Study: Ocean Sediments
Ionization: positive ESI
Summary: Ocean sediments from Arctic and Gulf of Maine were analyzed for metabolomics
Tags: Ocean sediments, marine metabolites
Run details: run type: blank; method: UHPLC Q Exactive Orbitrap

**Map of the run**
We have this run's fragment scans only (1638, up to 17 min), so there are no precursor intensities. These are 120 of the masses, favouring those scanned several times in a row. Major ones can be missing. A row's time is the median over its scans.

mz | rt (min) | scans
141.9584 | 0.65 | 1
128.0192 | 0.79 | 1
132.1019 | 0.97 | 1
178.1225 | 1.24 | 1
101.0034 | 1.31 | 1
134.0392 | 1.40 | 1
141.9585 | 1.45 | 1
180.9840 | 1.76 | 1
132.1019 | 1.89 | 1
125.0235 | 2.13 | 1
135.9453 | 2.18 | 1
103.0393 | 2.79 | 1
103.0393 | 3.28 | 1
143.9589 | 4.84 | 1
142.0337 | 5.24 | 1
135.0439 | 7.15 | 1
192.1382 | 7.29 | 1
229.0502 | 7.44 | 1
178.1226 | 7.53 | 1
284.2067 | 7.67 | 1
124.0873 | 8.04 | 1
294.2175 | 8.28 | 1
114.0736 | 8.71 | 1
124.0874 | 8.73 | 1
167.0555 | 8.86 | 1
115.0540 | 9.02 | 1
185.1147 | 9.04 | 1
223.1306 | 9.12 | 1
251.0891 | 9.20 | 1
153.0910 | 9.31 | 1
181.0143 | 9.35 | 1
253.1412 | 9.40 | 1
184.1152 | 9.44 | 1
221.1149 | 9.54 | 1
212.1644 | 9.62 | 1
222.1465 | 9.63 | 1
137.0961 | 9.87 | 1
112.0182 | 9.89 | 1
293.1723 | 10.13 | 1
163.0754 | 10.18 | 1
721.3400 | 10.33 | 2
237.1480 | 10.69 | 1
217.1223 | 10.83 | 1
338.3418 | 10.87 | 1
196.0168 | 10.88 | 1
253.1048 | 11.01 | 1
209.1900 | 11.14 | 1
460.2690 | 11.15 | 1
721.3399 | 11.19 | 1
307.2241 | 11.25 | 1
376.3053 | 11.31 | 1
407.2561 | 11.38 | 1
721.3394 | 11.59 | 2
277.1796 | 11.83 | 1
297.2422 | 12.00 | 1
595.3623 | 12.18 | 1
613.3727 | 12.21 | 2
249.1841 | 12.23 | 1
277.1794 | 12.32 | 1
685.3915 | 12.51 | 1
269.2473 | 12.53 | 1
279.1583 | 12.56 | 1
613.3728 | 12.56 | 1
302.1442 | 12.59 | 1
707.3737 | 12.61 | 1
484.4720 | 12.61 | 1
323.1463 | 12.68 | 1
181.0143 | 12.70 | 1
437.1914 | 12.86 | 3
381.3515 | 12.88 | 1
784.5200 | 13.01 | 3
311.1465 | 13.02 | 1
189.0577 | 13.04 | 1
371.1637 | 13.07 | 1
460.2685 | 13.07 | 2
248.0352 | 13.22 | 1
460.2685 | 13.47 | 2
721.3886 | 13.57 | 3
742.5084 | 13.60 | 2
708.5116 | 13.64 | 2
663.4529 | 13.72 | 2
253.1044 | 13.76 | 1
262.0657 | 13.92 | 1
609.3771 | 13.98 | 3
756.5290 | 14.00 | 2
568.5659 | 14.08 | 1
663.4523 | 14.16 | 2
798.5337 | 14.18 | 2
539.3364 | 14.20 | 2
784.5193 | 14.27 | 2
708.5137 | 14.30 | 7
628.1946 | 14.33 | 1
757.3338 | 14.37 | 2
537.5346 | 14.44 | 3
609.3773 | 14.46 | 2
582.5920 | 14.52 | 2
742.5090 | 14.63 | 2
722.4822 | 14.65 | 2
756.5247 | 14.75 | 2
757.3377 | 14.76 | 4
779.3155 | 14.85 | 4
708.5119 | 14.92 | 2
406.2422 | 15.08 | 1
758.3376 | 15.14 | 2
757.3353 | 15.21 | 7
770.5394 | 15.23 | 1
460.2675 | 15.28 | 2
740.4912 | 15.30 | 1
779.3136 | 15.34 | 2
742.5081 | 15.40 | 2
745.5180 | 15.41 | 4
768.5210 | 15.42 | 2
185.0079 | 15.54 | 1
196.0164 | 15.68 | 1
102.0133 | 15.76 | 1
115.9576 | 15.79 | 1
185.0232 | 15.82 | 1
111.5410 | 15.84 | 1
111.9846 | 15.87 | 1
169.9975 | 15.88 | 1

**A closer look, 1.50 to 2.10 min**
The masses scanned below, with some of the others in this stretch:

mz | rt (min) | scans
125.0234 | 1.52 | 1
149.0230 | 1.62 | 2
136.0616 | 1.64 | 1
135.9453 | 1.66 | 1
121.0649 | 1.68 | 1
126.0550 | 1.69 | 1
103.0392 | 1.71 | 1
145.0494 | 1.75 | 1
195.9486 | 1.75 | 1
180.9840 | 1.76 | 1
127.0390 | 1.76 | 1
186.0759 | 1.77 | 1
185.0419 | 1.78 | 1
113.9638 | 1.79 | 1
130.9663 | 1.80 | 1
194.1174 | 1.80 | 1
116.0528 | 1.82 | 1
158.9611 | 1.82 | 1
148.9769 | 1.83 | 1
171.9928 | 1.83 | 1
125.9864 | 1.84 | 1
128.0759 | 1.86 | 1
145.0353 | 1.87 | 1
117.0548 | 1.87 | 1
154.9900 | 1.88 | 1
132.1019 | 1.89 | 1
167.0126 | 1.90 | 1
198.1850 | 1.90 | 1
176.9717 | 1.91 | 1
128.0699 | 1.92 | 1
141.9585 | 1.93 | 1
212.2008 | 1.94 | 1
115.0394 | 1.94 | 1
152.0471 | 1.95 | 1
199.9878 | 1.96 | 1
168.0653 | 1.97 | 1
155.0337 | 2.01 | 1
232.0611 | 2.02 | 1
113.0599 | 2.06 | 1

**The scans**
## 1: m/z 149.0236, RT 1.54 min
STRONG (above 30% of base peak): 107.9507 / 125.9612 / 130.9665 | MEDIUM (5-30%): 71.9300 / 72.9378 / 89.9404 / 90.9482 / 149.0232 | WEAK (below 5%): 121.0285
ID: Reads as inorganic or metal-containing ion. Estimated probability 0.80.

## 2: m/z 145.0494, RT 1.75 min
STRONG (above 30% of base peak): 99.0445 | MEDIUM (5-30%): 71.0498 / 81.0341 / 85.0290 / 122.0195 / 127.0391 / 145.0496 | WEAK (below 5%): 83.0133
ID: The ion is C6H9O4+. Estimated probability 1.00.
Annotated peaks: 71.0498 C4H7O+ (C2H2O3 lost) | 81.0341 C5H5O+ (CH2O2 + H2O lost) | 85.0290 C4H5O2+ (C2H4O2 lost) | 99.0445 C5H7O2+ (CH2O2 lost) | 127.0391 C6H7O3+ (H2O lost) | 145.0496 C6H9O4+ (precursor)

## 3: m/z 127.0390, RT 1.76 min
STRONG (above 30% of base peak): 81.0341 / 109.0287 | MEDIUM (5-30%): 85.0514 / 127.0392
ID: The ion is C6H7O3+. Estimated probability 1.00.
Annotated peaks: 81.0341 C5H5O+ (CH2O2 lost) | 109.0287 C6H5O2+ (H2O lost) | 127.0392 C6H7O3+ (precursor)

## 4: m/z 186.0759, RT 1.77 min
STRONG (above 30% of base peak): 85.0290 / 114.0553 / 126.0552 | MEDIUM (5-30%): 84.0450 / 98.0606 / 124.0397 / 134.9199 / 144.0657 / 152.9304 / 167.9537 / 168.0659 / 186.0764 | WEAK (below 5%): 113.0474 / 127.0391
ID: The ion is C8H12NO4+. Estimated probability 1.00.
Annotated peaks: 84.0450 C4H6NO+ | 85.0290 C4H5O2+ | 98.0606 C5H8NO+ (C3H4O3 lost) | 114.0553 C5H8NO2+ (C3H4O2 lost) | 124.0397 C6H6NO2+ (C2H6O2 lost) | 126.0552 C6H8NO2+ (C2H4O2 lost) | 127.0391 C6H7O3+ (C2H5NO lost) | 144.0657 C6H10NO3+ (C2H2O lost) | 168.0659 C8H10NO3+ (H2O lost) | 186.0764 C8H12NO4+ (precursor)

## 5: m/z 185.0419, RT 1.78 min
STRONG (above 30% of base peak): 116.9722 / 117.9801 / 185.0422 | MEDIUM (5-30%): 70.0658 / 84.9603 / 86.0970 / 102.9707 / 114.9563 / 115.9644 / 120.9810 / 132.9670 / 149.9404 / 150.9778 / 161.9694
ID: Reads as inorganic or metal-containing ion. Estimated probability 0.80.

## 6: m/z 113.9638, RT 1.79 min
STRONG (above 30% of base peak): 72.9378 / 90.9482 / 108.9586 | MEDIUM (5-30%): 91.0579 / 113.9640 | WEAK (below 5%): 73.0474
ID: Likely iron adduct ion: FeC2H4NO+. Estimated probability 0.97.

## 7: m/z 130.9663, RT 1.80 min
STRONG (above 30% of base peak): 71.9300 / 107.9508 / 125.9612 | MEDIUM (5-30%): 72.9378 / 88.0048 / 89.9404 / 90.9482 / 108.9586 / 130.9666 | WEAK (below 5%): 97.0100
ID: Reads as inorganic or metal-containing ion. Estimated probability 0.80.

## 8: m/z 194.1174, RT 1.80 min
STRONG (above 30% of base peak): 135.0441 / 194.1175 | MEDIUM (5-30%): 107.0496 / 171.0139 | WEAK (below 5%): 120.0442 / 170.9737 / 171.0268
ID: The ion is C11H16NO2+. Estimated probability 0.99.
Annotated peaks: 107.0496 C7H7O+ (C4H9NO lost) | 135.0441 C8H7O2+ (C3H9N lost) | 194.1175 C11H16NO2+ (precursor)

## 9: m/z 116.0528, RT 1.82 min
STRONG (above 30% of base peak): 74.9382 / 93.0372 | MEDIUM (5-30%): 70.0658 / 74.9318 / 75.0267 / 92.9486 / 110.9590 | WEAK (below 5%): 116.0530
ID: Best ion formula, uncertain: C5H10NS+. This spectrum alone may not be enough to confirm it. Much of the strong signal is not assigned to this ion.

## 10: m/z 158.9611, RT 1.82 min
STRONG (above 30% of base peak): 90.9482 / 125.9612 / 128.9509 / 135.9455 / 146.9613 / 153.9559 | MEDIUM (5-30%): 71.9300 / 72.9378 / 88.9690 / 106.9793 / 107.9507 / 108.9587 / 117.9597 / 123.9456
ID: Reads as inorganic or metal-containing ion. Estimated probability 0.80.

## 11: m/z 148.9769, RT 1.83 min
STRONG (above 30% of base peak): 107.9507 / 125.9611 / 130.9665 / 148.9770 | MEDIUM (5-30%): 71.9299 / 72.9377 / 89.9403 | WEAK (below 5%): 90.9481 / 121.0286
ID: Reads as inorganic or metal-containing ion. Estimated probability 0.80.

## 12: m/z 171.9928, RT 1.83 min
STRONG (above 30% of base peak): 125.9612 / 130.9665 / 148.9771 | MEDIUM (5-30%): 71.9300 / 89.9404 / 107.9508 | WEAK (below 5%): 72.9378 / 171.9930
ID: Reads as inorganic or metal-containing ion. Estimated probability 0.80.

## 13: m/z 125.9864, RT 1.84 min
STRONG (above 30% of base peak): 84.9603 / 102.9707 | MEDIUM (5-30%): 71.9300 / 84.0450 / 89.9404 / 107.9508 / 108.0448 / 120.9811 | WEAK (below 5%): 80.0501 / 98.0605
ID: Likely calcium adduct ion: CaC3H4NO2+. Estimated probability 0.65.

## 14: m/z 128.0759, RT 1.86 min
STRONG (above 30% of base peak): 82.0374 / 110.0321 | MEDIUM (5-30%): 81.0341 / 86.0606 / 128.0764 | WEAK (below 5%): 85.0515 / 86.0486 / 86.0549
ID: No confident formula. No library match.

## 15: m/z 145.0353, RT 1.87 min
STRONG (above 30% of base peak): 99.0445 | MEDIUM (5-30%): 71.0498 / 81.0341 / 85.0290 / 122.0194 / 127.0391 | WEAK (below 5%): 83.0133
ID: No confident formula. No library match.

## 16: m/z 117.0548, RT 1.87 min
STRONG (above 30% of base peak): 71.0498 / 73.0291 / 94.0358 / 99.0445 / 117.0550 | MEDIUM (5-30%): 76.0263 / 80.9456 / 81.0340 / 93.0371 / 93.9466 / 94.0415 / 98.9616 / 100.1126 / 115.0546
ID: Likely formula C5H8O3 ([M+H]+, ion C5H9O3+). Estimated probability 0.74.
Annotated peaks: 71.0498 C4H7O+ (CH2O2 lost) | 73.0291 C3H5O2+ (C2H4O lost) | 81.0340 C5H5O+ (2 H2O lost) | 99.0445 C5H7O2+ (H2O lost) | 117.0550 C5H9O3+ (precursor)

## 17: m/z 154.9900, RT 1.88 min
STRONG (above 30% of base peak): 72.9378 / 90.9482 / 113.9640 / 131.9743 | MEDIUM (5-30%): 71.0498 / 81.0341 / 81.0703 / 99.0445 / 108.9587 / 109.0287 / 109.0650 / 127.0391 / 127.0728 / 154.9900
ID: Reads as inorganic or metal-containing ion. Estimated probability 0.80.

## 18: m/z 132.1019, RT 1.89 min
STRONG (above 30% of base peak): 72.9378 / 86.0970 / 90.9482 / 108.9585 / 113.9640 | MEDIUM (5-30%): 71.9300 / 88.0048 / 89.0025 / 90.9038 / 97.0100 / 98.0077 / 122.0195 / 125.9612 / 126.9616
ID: Likely formula C6H13NO2 ([M+H]+, ion C6H14NO2+). Much of the strong signal is not assigned to this ion.

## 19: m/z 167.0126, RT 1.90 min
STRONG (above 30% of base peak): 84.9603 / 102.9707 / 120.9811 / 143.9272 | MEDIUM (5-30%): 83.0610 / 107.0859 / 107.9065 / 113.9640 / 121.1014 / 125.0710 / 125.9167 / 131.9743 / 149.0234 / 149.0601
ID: No confident formula. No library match.

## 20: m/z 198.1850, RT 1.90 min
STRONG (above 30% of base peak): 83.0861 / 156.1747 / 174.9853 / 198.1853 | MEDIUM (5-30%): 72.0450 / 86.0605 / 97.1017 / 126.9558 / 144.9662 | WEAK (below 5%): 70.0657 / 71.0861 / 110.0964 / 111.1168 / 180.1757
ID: Likely formula C12H23NO ([M+H]+, ion C12H24NO+). Estimated probability 0.85.
Annotated peaks: 72.0450 C3H6NO+ | 83.0861 C6H11+ | 86.0605 C4H8NO+ | 97.1017 C7H13+ | 156.1747 C10H22N+ (C2H2O lost) | 198.1853 C12H24NO+ (precursor)

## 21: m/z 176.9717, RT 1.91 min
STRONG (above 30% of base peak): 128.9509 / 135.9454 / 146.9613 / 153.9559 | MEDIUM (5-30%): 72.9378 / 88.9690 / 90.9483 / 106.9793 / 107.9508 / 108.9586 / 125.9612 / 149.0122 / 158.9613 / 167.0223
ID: Reads as inorganic or metal-containing ion. Estimated probability 0.80.

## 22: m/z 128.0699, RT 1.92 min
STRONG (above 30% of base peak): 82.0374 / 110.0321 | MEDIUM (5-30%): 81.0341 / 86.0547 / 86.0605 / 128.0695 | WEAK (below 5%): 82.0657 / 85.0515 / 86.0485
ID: Losses from the precursor: C2H2O to 86.0605. Fragments with one fitting formula: 86.0605 C4H8NO+, 81.0341 C5H5O+. No confident formula. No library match.

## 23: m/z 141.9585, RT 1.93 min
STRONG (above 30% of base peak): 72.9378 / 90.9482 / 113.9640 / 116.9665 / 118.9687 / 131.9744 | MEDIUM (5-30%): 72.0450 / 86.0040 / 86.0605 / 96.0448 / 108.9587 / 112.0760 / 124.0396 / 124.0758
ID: Reads as inorganic or metal-containing ion. Estimated probability 0.80.

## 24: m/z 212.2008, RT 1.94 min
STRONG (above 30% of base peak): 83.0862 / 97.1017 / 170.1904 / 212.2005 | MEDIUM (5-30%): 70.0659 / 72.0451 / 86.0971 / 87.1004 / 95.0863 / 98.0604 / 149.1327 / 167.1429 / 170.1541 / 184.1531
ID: Likely formula C13H25NO ([M+H]+, ion C13H26NO+). Estimated probability 0.82.
Possible structures for C13H25NO [M+H]+ (probability): 0.13 N-undec-10-enylacetamide, C=CCCCCCCCCCNC(C)=O | 0.87 not listed
Annotated peaks: 70.0659 C4H8N+ | 72.0451 C3H6NO+ | 83.0862 C6H11+ | 86.0971 C5H12N+ | 95.0863 C7H11+ | 97.1017 C7H13+ | 98.0604 C5H8NO+ | 149.1327 C11H17+ | 167.1429 C11H19O+ (C2H7N lost) | 170.1541 C10H20NO+ (C3H6 lost) | 170.1904 C11H24N+ (C2H2O lost) | 212.2005 C13H26NO+ (precursor)

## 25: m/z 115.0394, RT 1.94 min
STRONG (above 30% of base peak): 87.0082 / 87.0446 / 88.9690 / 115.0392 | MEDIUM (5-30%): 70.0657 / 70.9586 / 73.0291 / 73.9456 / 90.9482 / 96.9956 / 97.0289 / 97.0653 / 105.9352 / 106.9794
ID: Best ion formula, uncertain: C5H7O3+. This spectrum alone may not be enough to confirm it. Estimated probability 0.60.
Annotated peaks: 73.0291 C3H5O2+ (C2H2O lost) | 87.0082 C3H3O3+ (C2H4 lost) | 87.0446 C4H7O2+ (CO lost) | 97.0289 C5H5O2+ (H2O lost) | 115.0392 C5H7O3+ (precursor)

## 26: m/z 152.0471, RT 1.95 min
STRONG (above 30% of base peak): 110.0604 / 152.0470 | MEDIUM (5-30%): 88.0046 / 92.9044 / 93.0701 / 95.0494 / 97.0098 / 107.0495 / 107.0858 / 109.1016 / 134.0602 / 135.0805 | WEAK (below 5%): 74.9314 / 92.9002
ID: Fragments with one fitting formula: 107.0495 C7H7O+, 95.0494 C6H7O+. No confident formula. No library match.

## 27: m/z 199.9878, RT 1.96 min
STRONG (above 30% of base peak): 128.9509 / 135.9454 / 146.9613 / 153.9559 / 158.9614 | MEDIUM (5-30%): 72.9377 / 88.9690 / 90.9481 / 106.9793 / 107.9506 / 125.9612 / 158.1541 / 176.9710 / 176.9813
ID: Reads as inorganic or metal-containing ion. Estimated probability 0.80.

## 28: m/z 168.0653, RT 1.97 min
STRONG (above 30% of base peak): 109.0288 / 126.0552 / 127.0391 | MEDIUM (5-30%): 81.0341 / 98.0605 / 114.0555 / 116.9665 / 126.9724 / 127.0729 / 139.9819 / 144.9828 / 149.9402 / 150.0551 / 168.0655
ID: The ion is C8H10NO3+. Estimated probability 0.99.
Annotated peaks: 81.0341 C5H5O+ (C3H5NO2 lost) | 98.0605 C5H8NO+ (C3H2O2 lost) | 109.0288 C6H5O2+ (C2H5NO lost) | 114.0555 C5H8NO2+ (C3H2O lost) | 126.0552 C6H8NO2+ (C2H2O lost) | 127.0391 C6H7O3+ (C2H3N lost) | 150.0551 C8H8NO2+ (H2O lost) | 168.0655 C8H10NO3+ (precursor)

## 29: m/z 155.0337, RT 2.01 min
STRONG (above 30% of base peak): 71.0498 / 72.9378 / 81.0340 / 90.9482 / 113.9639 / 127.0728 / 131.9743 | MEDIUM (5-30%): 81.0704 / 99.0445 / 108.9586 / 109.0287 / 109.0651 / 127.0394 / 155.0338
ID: Best ion formula, uncertain: C7H7O4+. This spectrum alone may not be enough to confirm it. Much of the strong signal is not assigned to this ion.

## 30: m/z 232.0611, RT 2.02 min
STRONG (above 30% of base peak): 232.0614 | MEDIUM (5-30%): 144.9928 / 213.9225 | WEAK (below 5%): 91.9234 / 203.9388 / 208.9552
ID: Best ion formula, uncertain: C7H15NNaO4S+. This spectrum alone may not be enough to confirm it.

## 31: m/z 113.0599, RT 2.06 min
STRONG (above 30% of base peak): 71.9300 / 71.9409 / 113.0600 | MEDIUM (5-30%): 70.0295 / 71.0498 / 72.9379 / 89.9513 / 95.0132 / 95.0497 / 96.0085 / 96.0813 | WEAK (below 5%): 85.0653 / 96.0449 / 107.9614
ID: Best ion formula, uncertain: C6H9O2+.

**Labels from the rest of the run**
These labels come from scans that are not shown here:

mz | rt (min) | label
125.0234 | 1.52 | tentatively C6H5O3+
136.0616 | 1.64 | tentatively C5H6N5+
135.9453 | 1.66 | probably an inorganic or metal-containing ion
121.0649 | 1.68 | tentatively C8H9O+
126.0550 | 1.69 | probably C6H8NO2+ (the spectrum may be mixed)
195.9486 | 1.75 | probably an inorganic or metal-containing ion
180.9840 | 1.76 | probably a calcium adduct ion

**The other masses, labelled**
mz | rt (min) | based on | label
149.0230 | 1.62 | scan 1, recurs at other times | probably an inorganic or metal-containing ion (perhaps background, or a peak's tail)
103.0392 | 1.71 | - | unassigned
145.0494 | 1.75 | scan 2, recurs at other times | C6H9O4+ (perhaps background, or a peak's tail)
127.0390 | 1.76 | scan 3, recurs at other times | C6H7O3+ (perhaps background, or a peak's tail)
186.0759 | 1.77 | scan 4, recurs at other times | C8H12NO4+ (perhaps background, or a peak's tail)
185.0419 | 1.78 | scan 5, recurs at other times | probably an inorganic or metal-containing ion (perhaps background, or a peak's tail)
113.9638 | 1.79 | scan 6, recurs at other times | probably an iron adduct ion (perhaps background, or a peak's tail)
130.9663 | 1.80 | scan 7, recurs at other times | probably an inorganic or metal-containing ion (perhaps background, or a peak's tail)
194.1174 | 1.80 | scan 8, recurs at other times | C11H16NO2+ (perhaps background, or a peak's tail)
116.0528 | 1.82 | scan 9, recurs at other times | tentatively C5H10NS+ (the spectrum may be mixed) (perhaps background, or a peak's tail)
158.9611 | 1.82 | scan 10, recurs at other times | probably an inorganic or metal-containing ion (perhaps background, or a peak's tail)
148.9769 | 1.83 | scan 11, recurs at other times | probably an inorganic or metal-containing ion (perhaps background, or a peak's tail)
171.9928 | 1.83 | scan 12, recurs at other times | probably an inorganic or metal-containing ion (perhaps background, or a peak's tail)
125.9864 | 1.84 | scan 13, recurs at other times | probably a calcium adduct ion (perhaps background, or a peak's tail)
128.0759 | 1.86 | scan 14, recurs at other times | unassigned (perhaps background, or a peak's tail)
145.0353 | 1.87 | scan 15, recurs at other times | unassigned (perhaps background, or a peak's tail)
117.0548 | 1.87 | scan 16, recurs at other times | probably C5H8O3 [M+H]+ (perhaps background, or a peak's tail)
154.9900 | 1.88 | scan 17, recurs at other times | probably an inorganic or metal-containing ion (perhaps background, or a peak's tail)
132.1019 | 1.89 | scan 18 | probably C6H13NO2 [M+H]+ (the spectrum may be mixed)
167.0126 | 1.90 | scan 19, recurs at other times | unassigned (perhaps background, or a peak's tail)
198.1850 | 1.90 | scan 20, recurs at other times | probably C12H23NO [M+H]+ (perhaps background, or a peak's tail)
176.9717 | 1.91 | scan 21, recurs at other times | probably an inorganic or metal-containing ion (perhaps background, or a peak's tail)
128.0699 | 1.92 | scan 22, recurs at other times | unassigned (perhaps background, or a peak's tail)
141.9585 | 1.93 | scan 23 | probably an inorganic or metal-containing ion
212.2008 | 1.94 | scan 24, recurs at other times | probably C13H25NO [M+H]+ (perhaps background, or a peak's tail)
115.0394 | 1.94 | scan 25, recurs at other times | tentatively C5H7O3+ (perhaps background, or a peak's tail)
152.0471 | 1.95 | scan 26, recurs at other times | unassigned (perhaps background, or a peak's tail)
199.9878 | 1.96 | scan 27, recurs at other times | probably an inorganic or metal-containing ion (perhaps background, or a peak's tail)
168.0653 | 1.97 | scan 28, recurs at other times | C8H10NO3+ (perhaps background, or a peak's tail)
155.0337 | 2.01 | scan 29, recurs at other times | tentatively C7H7O4+ (the spectrum may be mixed) (perhaps background, or a peak's tail)
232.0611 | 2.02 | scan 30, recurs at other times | tentatively C7H15NNaO4S+ (perhaps background, or a peak's tail)
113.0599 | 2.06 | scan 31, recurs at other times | tentatively C6H9O2+ (perhaps background, or a peak's tail)